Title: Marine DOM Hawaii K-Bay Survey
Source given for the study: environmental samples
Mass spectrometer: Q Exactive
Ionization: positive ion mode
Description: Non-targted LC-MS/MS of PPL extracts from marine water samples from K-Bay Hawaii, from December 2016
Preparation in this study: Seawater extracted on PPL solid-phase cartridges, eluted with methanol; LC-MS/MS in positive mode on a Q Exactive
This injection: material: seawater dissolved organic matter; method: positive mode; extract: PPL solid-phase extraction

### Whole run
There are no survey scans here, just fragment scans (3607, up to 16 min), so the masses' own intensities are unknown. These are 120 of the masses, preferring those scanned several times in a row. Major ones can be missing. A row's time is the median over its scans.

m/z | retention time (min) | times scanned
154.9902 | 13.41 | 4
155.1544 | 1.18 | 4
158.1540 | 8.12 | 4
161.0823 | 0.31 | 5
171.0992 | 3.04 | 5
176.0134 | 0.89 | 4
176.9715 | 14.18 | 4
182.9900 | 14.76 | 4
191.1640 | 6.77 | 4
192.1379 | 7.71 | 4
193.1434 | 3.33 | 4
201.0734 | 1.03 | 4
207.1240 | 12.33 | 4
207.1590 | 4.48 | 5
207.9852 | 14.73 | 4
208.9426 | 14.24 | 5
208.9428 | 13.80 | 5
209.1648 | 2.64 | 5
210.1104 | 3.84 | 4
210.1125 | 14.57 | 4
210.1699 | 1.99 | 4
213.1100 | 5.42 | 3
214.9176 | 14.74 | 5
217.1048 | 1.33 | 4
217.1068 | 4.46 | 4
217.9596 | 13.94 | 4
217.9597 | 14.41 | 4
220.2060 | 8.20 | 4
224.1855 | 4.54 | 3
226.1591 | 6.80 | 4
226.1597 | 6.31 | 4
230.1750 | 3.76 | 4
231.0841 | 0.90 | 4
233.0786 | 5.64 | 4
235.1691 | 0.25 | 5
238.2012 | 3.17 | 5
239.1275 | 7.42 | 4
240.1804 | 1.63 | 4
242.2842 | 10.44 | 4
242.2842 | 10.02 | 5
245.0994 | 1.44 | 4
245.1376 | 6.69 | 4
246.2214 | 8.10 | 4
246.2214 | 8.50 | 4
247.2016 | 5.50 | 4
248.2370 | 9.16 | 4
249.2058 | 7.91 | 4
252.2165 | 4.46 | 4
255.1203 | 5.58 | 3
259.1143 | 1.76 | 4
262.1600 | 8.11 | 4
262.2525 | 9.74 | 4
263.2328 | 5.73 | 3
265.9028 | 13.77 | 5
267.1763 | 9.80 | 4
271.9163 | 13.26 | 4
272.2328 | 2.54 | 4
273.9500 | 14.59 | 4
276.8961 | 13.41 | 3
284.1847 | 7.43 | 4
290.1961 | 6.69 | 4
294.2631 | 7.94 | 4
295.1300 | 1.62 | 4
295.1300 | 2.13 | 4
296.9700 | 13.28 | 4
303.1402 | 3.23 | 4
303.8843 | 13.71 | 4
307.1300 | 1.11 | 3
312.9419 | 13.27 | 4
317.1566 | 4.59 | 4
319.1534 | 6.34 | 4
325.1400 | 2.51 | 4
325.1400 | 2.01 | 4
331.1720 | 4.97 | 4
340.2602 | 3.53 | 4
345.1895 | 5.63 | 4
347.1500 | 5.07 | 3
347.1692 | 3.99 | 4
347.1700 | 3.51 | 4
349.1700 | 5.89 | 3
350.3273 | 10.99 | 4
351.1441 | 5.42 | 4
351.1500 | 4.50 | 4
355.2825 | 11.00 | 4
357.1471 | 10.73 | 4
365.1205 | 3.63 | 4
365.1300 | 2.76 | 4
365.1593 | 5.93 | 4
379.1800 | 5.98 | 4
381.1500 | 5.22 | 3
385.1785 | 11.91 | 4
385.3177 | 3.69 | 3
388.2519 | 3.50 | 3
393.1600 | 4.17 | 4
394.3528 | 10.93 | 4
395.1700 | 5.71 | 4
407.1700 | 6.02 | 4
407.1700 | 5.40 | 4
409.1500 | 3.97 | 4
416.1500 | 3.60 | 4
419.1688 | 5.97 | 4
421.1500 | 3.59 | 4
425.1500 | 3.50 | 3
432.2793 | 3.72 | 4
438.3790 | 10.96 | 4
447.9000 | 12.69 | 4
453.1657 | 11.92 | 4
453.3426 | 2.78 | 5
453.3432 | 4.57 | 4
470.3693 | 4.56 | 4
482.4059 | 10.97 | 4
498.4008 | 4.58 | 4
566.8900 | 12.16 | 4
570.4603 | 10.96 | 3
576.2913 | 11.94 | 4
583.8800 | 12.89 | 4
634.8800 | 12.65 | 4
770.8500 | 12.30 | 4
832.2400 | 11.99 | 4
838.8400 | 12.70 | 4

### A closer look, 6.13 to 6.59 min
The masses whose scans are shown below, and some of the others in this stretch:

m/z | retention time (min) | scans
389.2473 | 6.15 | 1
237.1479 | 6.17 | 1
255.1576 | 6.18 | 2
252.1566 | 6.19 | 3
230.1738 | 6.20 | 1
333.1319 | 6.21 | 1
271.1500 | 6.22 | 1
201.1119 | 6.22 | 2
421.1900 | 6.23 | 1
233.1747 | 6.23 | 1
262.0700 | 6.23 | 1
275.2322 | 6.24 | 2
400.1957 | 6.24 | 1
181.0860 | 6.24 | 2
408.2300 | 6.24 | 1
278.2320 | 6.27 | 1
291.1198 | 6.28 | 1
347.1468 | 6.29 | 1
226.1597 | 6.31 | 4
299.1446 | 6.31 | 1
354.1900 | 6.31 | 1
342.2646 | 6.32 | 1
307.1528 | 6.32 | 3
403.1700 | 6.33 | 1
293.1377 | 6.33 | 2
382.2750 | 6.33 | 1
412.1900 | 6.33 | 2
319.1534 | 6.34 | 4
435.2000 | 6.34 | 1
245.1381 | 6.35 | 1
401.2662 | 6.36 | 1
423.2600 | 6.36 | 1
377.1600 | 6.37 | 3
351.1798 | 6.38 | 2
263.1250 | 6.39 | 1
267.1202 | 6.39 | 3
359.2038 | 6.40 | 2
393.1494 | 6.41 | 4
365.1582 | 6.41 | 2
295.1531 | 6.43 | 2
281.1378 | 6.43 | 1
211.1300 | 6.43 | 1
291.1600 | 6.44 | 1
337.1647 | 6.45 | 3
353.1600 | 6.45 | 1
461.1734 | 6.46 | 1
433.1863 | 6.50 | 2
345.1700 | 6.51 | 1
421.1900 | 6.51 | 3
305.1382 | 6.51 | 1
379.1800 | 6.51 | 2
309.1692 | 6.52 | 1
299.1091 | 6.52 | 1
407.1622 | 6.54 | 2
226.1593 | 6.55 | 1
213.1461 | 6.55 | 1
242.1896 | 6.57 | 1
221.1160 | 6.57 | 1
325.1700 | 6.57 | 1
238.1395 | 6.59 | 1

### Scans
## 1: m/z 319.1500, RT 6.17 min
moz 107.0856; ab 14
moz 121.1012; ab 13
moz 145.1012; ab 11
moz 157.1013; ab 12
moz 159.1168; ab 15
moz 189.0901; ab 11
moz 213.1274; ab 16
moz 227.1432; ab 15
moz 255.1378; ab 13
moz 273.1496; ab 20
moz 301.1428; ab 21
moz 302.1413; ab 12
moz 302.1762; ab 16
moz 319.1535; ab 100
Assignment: Low-mass fragments fit 159.1168 C12H15+, 157.1013 C12H13+, 145.1012 C11H13+, 121.1012 C9H13+, 107.0856 C8H11+.

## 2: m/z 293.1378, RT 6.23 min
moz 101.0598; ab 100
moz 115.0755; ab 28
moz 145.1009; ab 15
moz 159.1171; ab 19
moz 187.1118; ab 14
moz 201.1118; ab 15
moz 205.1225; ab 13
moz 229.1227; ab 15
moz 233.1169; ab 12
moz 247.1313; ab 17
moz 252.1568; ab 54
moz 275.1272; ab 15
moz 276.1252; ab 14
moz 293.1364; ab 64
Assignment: The ion is C16H21O5+. Estimated probability 0.97.
Peaks:
  101.0598 C5H9O2+
  115.0755 C6H11O2+
  145.1009 C11H13+
  159.1171 C12H15+
  187.1118 C13H15O+
  201.1118 C10H17O4+
  205.1225 C13H17O2+
  229.1227 C15H17O2+
  233.1169 C14H17O3+
  247.1313 C15H19O3+
  275.1272 C16H19O4+
  293.1364 precursor
Possible structures for C16H20O5 [M+H]+ (probability):
  CC1C2(C)C(=O)OCC2(C)C23CC4OC4(C)C12CC(=O)O3, p=19%
  CC(O)=C1C(=O)OCC1(C1CC1)C1(C)OC(=O)C(C)=C1C, p=3%
  something else, p=78%

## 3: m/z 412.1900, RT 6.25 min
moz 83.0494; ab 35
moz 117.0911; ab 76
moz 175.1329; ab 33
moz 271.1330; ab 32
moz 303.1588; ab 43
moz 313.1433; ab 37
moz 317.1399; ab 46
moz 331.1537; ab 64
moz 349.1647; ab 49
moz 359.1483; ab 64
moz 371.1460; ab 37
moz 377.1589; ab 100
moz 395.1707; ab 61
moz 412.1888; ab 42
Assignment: Unknown.

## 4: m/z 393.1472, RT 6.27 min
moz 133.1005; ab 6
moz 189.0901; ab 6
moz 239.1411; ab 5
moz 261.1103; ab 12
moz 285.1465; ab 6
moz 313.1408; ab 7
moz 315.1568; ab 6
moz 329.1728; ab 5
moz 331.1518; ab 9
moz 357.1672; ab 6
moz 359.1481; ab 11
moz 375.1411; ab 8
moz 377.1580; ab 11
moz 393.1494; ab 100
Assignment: Reads as metal adduct ion. Estimated probability 0.66.

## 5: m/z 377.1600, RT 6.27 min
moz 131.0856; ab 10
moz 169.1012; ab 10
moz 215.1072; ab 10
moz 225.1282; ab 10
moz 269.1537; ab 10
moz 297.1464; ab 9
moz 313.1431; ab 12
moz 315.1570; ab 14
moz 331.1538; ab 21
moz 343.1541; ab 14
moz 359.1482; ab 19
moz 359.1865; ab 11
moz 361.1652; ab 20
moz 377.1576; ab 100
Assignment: Reads as metal adduct ion. Estimated probability 0.53.

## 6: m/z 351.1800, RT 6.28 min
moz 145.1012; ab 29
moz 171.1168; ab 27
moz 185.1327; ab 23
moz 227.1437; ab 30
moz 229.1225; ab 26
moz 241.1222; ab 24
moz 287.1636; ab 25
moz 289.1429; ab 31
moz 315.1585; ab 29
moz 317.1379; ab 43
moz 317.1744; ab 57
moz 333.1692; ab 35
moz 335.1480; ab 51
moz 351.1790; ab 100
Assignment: Likely formula C19H26O6 ([M+H]+, ion C19H27O6+). Estimated probability 0.81.
Peaks:
  145.1012 C11H13+
  171.1168 C13H15+
  185.1327 C14H17+
  227.1437 C16H19O+
  229.1225 C15H17O2+
  241.1222 C16H17O2+
  287.1636 C18H23O3+
  289.1429 C17H21O4+
  315.1585 C19H23O4+
  317.1379 C18H21O5+
  333.1692 C19H25O5+
  335.1480 C18H23O6+
  351.1790 precursor

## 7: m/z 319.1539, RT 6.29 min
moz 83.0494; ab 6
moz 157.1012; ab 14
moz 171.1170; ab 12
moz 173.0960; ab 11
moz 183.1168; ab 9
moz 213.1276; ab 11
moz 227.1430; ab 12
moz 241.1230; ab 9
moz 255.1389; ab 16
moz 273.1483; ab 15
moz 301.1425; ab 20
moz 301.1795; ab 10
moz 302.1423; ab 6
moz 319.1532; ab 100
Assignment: The ion is C18H23O5+. Estimated probability 1.00.
Peaks:
  83.0494 C5H7O+
  157.1012 C12H13+
  171.1170 C13H15+
  173.0960 C12H13O+
  183.1168 C14H15+
  213.1276 C15H17O+
  227.1430 C16H19O+
  241.1230 C16H17O2+
  255.1389 C17H19O2+
  273.1483 C17H21O3+
  301.1425 C18H21O4+
  319.1532 precursor

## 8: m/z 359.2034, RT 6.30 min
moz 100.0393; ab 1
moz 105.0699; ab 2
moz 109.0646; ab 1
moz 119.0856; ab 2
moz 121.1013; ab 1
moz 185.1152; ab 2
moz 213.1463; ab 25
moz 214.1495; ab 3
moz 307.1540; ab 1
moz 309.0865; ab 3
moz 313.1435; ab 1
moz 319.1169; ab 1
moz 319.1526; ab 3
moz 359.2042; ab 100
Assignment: Best ion formula, uncertain: C16H32NaO7+. Another ion of the same compound would help confirm this. Estimated probability 0.52.
Peaks:
  105.0699 C8H9+
  109.0646 C7H9O+
  119.0856 C9H11+
  121.1013 C9H13+
  185.1152 C8H18NaO3+
  213.1463 C10H22NaO3+
  359.2042 precursor

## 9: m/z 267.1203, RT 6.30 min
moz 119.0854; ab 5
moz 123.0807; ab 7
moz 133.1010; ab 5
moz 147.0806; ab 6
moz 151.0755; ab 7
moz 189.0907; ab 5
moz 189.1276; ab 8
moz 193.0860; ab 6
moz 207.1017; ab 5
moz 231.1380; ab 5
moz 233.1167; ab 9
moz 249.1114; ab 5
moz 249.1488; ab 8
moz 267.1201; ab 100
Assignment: Likely formula C12H20O5 ([M+Na]+, ion C12H20NaO5+). A better scan would help confirm this. Estimated probability 0.80.
Peaks:
  119.0854 C9H11+
  123.0807 C8H11O+
  133.1010 C10H13+
  147.0806 C10H11O+
  151.0755 C9H11O2+
  189.0907 C12H13O2+
  193.0860 C11H13O3+
  207.1017 C12H15O3+
  249.1114 C12H18NaO4+
  267.1201 precursor

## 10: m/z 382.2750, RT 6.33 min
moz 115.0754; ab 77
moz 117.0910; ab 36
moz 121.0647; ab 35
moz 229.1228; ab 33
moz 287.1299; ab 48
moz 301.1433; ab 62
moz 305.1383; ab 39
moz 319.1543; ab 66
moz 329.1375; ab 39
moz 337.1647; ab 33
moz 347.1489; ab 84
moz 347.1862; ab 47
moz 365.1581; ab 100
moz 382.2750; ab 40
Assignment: No annotation.

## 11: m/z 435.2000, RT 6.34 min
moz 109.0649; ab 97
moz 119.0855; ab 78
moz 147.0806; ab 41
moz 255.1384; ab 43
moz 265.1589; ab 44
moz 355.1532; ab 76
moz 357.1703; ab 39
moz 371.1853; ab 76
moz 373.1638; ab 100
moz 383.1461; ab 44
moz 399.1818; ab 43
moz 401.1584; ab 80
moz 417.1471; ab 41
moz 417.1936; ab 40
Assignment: Best ion formula, uncertain: C23H31O8+. Estimated probability 0.80.
Peaks:
  109.0649 C7H9O+
  119.0855 C9H11+
  147.0806 C10H11O+
  255.1384 C17H19O2+
  265.1589 C19H21O+
  355.1532 C21H23O5+
  357.1703 C21H25O5+
  371.1853 C22H27O5+
  373.1638 C21H25O6+
  399.1818 C23H27O6+
  401.1584 C22H25O7+
  417.1936 C23H29O7+

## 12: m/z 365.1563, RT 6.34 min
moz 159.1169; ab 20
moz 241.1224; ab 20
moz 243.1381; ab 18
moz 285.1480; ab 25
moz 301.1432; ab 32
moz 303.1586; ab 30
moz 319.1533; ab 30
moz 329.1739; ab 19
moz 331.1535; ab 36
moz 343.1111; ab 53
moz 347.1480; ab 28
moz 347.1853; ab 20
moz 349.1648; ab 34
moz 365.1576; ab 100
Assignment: Best ion formula, uncertain: C19H25O7+. A better scan would help confirm this. Estimated probability 0.59.
Peaks:
  159.1169 C12H15+
  241.1224 C16H17O2+
  243.1381 C16H19O2+
  285.1480 C18H21O3+
  301.1432 C18H21O4+
  303.1586 C18H23O4+
  319.1533 C18H23O5+
  347.1480 C19H23O6+
  365.1576 precursor

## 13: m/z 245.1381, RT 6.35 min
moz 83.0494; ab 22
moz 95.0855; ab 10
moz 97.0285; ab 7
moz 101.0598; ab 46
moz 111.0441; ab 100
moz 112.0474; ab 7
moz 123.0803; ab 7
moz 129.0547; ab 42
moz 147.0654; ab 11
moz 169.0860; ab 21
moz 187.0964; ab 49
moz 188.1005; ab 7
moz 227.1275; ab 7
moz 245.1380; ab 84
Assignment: Comes out with scan 9, and together they fit one molecule, C12H20O5, as [M+Na]+ there and [M+H]+ here. So this ion is probably C12H21O5+.
Peaks:
  83.0494 C5H7O+
  95.0855 C7H11+
  97.0285 C5H5O2+
  101.0598 C5H9O2+
  111.0441 C6H7O2+
  123.0803 C8H11O+
  129.0547 C6H9O3+
  147.0654 C6H11O4+
  169.0860 C9H13O3+
  187.0964 C9H15O4+
  227.1275 C12H19O4+
  245.1380 precursor

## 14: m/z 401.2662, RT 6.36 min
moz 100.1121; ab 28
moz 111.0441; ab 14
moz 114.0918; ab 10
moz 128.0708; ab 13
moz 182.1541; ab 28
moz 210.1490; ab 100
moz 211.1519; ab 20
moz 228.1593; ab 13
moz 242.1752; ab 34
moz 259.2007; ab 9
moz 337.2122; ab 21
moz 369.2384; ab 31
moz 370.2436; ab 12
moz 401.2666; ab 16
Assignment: Likely formula C20H36N2O6 ([M+H]+, ion C20H37N2O6+). Estimated probability 0.96. Class: Fatty Acyls.
Peaks:
  100.1121 C6H14N+
  111.0441 C6H7O2+
  114.0918 C6H12NO+
  128.0708 C6H10NO2+
  182.1541 C11H20NO+
  210.1490 C12H20NO2+
  228.1593 C12H22NO3+
  242.1752 C13H24NO3+
  259.2007 C13H27N2O3+
  337.2122 C18H29N2O4+
  369.2384 C19H33N2O5+
  401.2666 precursor
Possible structures for C20H36N2O6 [M+H]+ (probability):
  COC(=O)CCCCC(=O)NCCCCCCNC(=O)CCCCC(=O)OC, p=24%
  O=C(O)CCCCCC(=O)NCCCCCCNC(=O)CCCCCC(=O)O, p=3%
  something else, p=73%

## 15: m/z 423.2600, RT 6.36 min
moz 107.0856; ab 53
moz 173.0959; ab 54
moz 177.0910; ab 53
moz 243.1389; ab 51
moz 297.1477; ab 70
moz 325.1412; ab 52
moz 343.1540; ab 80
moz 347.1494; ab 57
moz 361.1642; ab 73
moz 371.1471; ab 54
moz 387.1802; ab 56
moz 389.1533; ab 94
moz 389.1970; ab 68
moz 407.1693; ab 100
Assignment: Low-mass fragments fit 107.0856 C8H11+.

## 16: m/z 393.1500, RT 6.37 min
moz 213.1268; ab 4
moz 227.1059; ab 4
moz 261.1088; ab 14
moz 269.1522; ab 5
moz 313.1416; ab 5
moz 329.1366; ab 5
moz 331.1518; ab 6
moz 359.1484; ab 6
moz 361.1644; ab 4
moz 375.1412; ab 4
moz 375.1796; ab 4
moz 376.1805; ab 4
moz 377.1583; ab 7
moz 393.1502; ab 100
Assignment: Mass differences fit H2O to 375.1412, C5H8O4 to 261.1088. Formula candidates: C18H26NaO8+ 0.26.

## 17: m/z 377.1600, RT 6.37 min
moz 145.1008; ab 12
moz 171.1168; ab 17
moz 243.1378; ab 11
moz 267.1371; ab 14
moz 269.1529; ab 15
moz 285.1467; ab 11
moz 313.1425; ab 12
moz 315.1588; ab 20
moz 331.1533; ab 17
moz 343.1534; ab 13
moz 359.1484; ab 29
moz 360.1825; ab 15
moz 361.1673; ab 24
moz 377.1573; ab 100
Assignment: Reads as metal adduct ion. Estimated probability 0.53.

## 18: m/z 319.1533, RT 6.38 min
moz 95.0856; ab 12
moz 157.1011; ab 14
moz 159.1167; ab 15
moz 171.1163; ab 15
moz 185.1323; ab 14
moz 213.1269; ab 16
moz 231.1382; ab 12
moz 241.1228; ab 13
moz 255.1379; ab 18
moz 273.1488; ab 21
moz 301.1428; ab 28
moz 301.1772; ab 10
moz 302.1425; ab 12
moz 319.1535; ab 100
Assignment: The ion is C18H23O5+. Possibly formed in the source. Estimated probability 1.00.
Peaks:
  95.0856 C7H11+
  157.1011 C12H13+
  159.1167 C12H15+
  171.1163 C13H15+
  185.1323 C14H17+
  213.1269 C15H17O+
  231.1382 C15H19O2+
  241.1228 C16H17O2+
  255.1379 C17H19O2+
  273.1488 C17H21O3+
  301.1428 C18H21O4+
  319.1535 precursor

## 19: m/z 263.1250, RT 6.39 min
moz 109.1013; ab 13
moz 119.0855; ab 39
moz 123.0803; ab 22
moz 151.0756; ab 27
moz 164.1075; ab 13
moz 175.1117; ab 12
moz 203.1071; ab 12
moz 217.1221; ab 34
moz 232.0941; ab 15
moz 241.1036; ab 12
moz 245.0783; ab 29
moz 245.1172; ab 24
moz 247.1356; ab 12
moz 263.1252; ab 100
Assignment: Best ion formula, uncertain: C13H20NaO4+. Estimated probability 0.65.
Peaks:
  109.1013 C8H13+
  119.0855 C9H11+
  123.0803 C8H11O+
  151.0756 C9H11O2+
  175.1117 C12H15O+
  203.1071 C13H15O2+
  263.1252 precursor

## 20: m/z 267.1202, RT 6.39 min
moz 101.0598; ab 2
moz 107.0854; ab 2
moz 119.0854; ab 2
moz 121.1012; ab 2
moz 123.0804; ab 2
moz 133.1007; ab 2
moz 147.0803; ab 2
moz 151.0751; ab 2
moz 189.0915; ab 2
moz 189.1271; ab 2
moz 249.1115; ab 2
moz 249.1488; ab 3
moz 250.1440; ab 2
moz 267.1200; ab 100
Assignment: Best ion formula, uncertain: C12H20NaO5+. Estimated probability 0.54.
Peaks:
  101.0598 C5H9O2+
  107.0854 C8H11+
  119.0854 C9H11+
  121.1012 C9H13+
  123.0804 C8H11O+
  133.1007 C10H13+
  147.0803 C10H11O+
  151.0751 C9H11O2+
  189.0915 C12H13O2+
  249.1115 C12H18NaO4+
  267.1200 precursor

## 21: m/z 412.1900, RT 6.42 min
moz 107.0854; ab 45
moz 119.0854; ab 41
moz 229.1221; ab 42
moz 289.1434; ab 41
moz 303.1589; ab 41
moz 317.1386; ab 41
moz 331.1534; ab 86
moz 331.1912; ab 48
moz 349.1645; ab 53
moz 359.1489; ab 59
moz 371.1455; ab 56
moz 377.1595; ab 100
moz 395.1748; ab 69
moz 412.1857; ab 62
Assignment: Low-mass fragments fit 119.0854 C9H11+, 107.0854 C8H11+.

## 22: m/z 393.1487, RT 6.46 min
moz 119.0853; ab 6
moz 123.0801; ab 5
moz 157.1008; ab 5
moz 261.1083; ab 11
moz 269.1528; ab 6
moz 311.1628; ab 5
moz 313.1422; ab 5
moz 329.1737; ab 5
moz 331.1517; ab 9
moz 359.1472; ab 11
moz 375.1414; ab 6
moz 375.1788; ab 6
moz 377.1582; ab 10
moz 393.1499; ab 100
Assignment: Mass differences fit C5H8O4 to 261.1083. Low-mass fragments fit 157.1008 C12H13+, 119.0853 C9H11+.

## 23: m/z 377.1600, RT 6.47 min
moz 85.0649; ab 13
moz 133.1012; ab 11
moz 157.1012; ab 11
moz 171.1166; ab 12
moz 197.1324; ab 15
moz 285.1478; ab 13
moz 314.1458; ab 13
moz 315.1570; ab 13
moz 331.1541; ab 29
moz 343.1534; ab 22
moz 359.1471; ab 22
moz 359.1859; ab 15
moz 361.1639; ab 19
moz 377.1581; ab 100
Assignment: The ion is C20H25O7+. Estimated probability 1.00.
Peaks:
  85.0649 C5H9O+
  133.1012 C10H13+
  157.1012 C12H13+
  171.1166 C13H15+
  197.1324 C15H17+
  285.1478 C18H21O3+
  331.1541 C19H23O5+
  359.1471 C20H23O6+
  377.1581 precursor

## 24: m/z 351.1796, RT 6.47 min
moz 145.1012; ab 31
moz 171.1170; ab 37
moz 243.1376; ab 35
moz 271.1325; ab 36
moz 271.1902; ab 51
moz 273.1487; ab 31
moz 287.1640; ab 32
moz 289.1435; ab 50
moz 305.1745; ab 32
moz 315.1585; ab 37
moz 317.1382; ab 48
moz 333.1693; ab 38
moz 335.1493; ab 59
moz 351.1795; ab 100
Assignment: Likely formula C19H26O6 ([M+H]+, ion C19H27O6+). Estimated probability 0.86.
Peaks:
  145.1012 C11H13+
  171.1170 C13H15+
  243.1376 C16H19O2+
  271.1325 C17H19O3+
  273.1487 C17H21O3+
  287.1640 C18H23O3+
  289.1435 C17H21O4+
  305.1745 C18H25O4+
  315.1585 C19H23O4+
  317.1382 C18H21O5+
  333.1693 C19H25O5+
  335.1493 C18H23O6+
  351.1795 precursor

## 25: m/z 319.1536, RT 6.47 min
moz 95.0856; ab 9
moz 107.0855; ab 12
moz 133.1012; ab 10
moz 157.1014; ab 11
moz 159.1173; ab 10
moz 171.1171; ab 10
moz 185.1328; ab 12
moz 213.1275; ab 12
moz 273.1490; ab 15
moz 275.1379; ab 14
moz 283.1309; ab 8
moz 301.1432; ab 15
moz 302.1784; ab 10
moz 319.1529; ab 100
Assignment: The ion is C18H23O5+. Estimated probability 0.99.
Peaks:
  95.0856 C7H11+
  107.0855 C8H11+
  133.1012 C10H13+
  157.1014 C12H13+
  159.1173 C12H15+
  171.1171 C13H15+
  185.1328 C14H17+
  213.1275 C15H17O+
  273.1490 C17H21O3+
  301.1432 C18H21O4+
  319.1529 precursor

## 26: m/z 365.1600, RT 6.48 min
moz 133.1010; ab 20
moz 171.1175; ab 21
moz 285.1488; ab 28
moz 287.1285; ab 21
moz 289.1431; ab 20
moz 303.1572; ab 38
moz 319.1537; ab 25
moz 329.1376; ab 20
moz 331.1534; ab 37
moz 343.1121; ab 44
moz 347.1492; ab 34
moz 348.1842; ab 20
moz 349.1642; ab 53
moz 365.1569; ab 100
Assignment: Likely formula C19H24O7 ([M+H]+, ion C19H25O7+). Estimated probability 0.72.
Peaks:
  133.1010 C10H13+
  171.1175 C13H15+
  285.1488 C18H21O3+
  287.1285 C17H19O4+
  289.1431 C17H21O4+
  303.1572 C18H23O4+
  319.1537 C18H23O5+
  329.1376 C19H21O5+
  347.1492 C19H23O6+
  365.1569 precursor

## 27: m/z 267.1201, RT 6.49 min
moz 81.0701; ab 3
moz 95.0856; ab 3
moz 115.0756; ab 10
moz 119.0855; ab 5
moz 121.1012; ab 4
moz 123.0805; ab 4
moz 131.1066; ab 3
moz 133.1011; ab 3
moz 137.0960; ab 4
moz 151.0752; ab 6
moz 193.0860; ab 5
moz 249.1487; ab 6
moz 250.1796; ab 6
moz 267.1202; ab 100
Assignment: Likely formula C12H20O5 ([M+Na]+, ion C12H20NaO5+). Estimated probability 0.84.
Peaks:
  81.0701 C6H9+
  95.0856 C7H11+
  115.0756 C6H11O2+
  119.0855 C9H11+
  121.1012 C9H13+
  123.0805 C8H11O+
  131.1066 C7H15O2+
  133.1011 C10H13+
  137.0960 C9H13O+
  151.0752 C9H11O2+
  193.0860 C11H13O3+
  267.1202 precursor

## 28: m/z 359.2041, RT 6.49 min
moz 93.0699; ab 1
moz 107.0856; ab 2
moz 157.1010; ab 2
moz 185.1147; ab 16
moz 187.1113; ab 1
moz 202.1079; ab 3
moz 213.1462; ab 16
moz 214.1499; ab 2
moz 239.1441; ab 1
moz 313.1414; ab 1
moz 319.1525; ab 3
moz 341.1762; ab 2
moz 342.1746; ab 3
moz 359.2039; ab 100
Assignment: Best ion formula, uncertain: C16H32NaO7+. Another ion of the same compound would help confirm this. Estimated probability 0.65.
Peaks:
  93.0699 C7H9+
  107.0856 C8H11+
  157.1010 C12H13+
  185.1147 C8H18NaO3+
  187.1113 C13H15O+
  213.1462 C10H22NaO3+
  359.2039 precursor

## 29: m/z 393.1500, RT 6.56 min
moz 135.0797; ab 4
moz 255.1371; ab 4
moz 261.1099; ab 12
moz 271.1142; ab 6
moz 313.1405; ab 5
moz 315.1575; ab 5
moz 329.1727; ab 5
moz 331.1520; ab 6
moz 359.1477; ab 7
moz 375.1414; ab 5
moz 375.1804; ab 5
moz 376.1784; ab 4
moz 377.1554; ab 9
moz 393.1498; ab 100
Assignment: Best ion formula, uncertain: C16H21N6O6+. The call may need more than this one scan. Estimated probability 0.53.
Peaks:
  135.0797 C9H11O+
  261.1099 C11H13N6O2+
  271.1142 C9H15N6O4+
  315.1575 C15H19N6O2+
  331.1520 C15H19N6O3+
  375.1414 C16H19N6O5+
  393.1498 precursor
Possible structures for C16H20N6O6 [M+H]+ (probability):
  COC(=O)NC(C(=O)OC)C(O)Cc1c(C)nc2n(C)c3nc[nH]c3c(=O)n12, p=29%
  something else, p=71%

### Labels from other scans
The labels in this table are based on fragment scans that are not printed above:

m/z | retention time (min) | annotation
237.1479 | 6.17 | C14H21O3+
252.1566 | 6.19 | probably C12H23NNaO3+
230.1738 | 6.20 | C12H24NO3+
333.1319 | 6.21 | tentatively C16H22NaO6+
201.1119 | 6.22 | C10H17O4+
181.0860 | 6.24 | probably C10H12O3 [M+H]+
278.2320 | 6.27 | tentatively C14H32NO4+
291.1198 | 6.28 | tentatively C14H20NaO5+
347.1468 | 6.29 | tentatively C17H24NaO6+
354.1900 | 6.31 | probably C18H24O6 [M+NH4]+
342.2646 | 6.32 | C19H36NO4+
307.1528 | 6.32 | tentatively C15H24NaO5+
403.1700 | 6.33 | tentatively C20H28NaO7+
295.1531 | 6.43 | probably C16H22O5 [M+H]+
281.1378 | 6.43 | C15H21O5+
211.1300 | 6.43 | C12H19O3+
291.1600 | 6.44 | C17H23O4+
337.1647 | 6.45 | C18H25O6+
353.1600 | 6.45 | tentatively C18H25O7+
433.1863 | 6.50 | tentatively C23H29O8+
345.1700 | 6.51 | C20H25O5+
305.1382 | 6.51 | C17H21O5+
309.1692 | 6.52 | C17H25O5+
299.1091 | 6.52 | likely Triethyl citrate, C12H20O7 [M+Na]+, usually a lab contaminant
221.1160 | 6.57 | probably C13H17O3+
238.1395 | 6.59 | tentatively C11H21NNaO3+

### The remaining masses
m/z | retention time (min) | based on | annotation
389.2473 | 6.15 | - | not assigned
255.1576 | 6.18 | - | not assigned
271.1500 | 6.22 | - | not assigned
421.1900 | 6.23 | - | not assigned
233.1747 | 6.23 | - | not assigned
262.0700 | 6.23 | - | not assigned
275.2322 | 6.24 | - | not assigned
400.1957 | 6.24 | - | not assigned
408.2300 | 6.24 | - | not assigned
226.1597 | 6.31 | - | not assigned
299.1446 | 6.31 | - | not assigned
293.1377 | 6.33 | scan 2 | C16H21O5+
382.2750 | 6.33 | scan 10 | not assigned
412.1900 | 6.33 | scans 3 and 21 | not assigned
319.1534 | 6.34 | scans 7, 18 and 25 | C18H23O5+
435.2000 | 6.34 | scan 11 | tentatively C23H31O8+
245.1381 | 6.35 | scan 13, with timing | probably [M+H]+ of the molecule that gives 267.1202 (C12H20O5)
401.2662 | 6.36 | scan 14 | probably C20H36N2O6 [M+H]+
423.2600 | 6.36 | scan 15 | not assigned
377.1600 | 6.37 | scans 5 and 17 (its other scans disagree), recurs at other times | probably a metal adduct ion (perhaps background, or a peak's tail)
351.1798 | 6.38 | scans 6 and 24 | probably C19H26O6 [M+H]+
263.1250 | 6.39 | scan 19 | tentatively C13H20NaO4+
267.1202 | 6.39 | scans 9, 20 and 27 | probably C12H20O5 [M+Na]+
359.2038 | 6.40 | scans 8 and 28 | tentatively C16H32NaO7+
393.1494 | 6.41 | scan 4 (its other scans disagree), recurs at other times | probably a metal adduct ion (perhaps background, or a peak's tail)
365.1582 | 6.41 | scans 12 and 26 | probably C19H24O7 [M+H]+
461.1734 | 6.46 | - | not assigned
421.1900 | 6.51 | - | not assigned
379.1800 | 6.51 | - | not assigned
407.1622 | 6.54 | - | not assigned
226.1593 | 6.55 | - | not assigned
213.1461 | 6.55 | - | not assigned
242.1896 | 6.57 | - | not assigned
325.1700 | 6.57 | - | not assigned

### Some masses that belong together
- At 6.39 min, 2 masses probably come from one molecule, C12H20O5: 267.1202 [M+Na]+ and 245.1381 [M+H]+.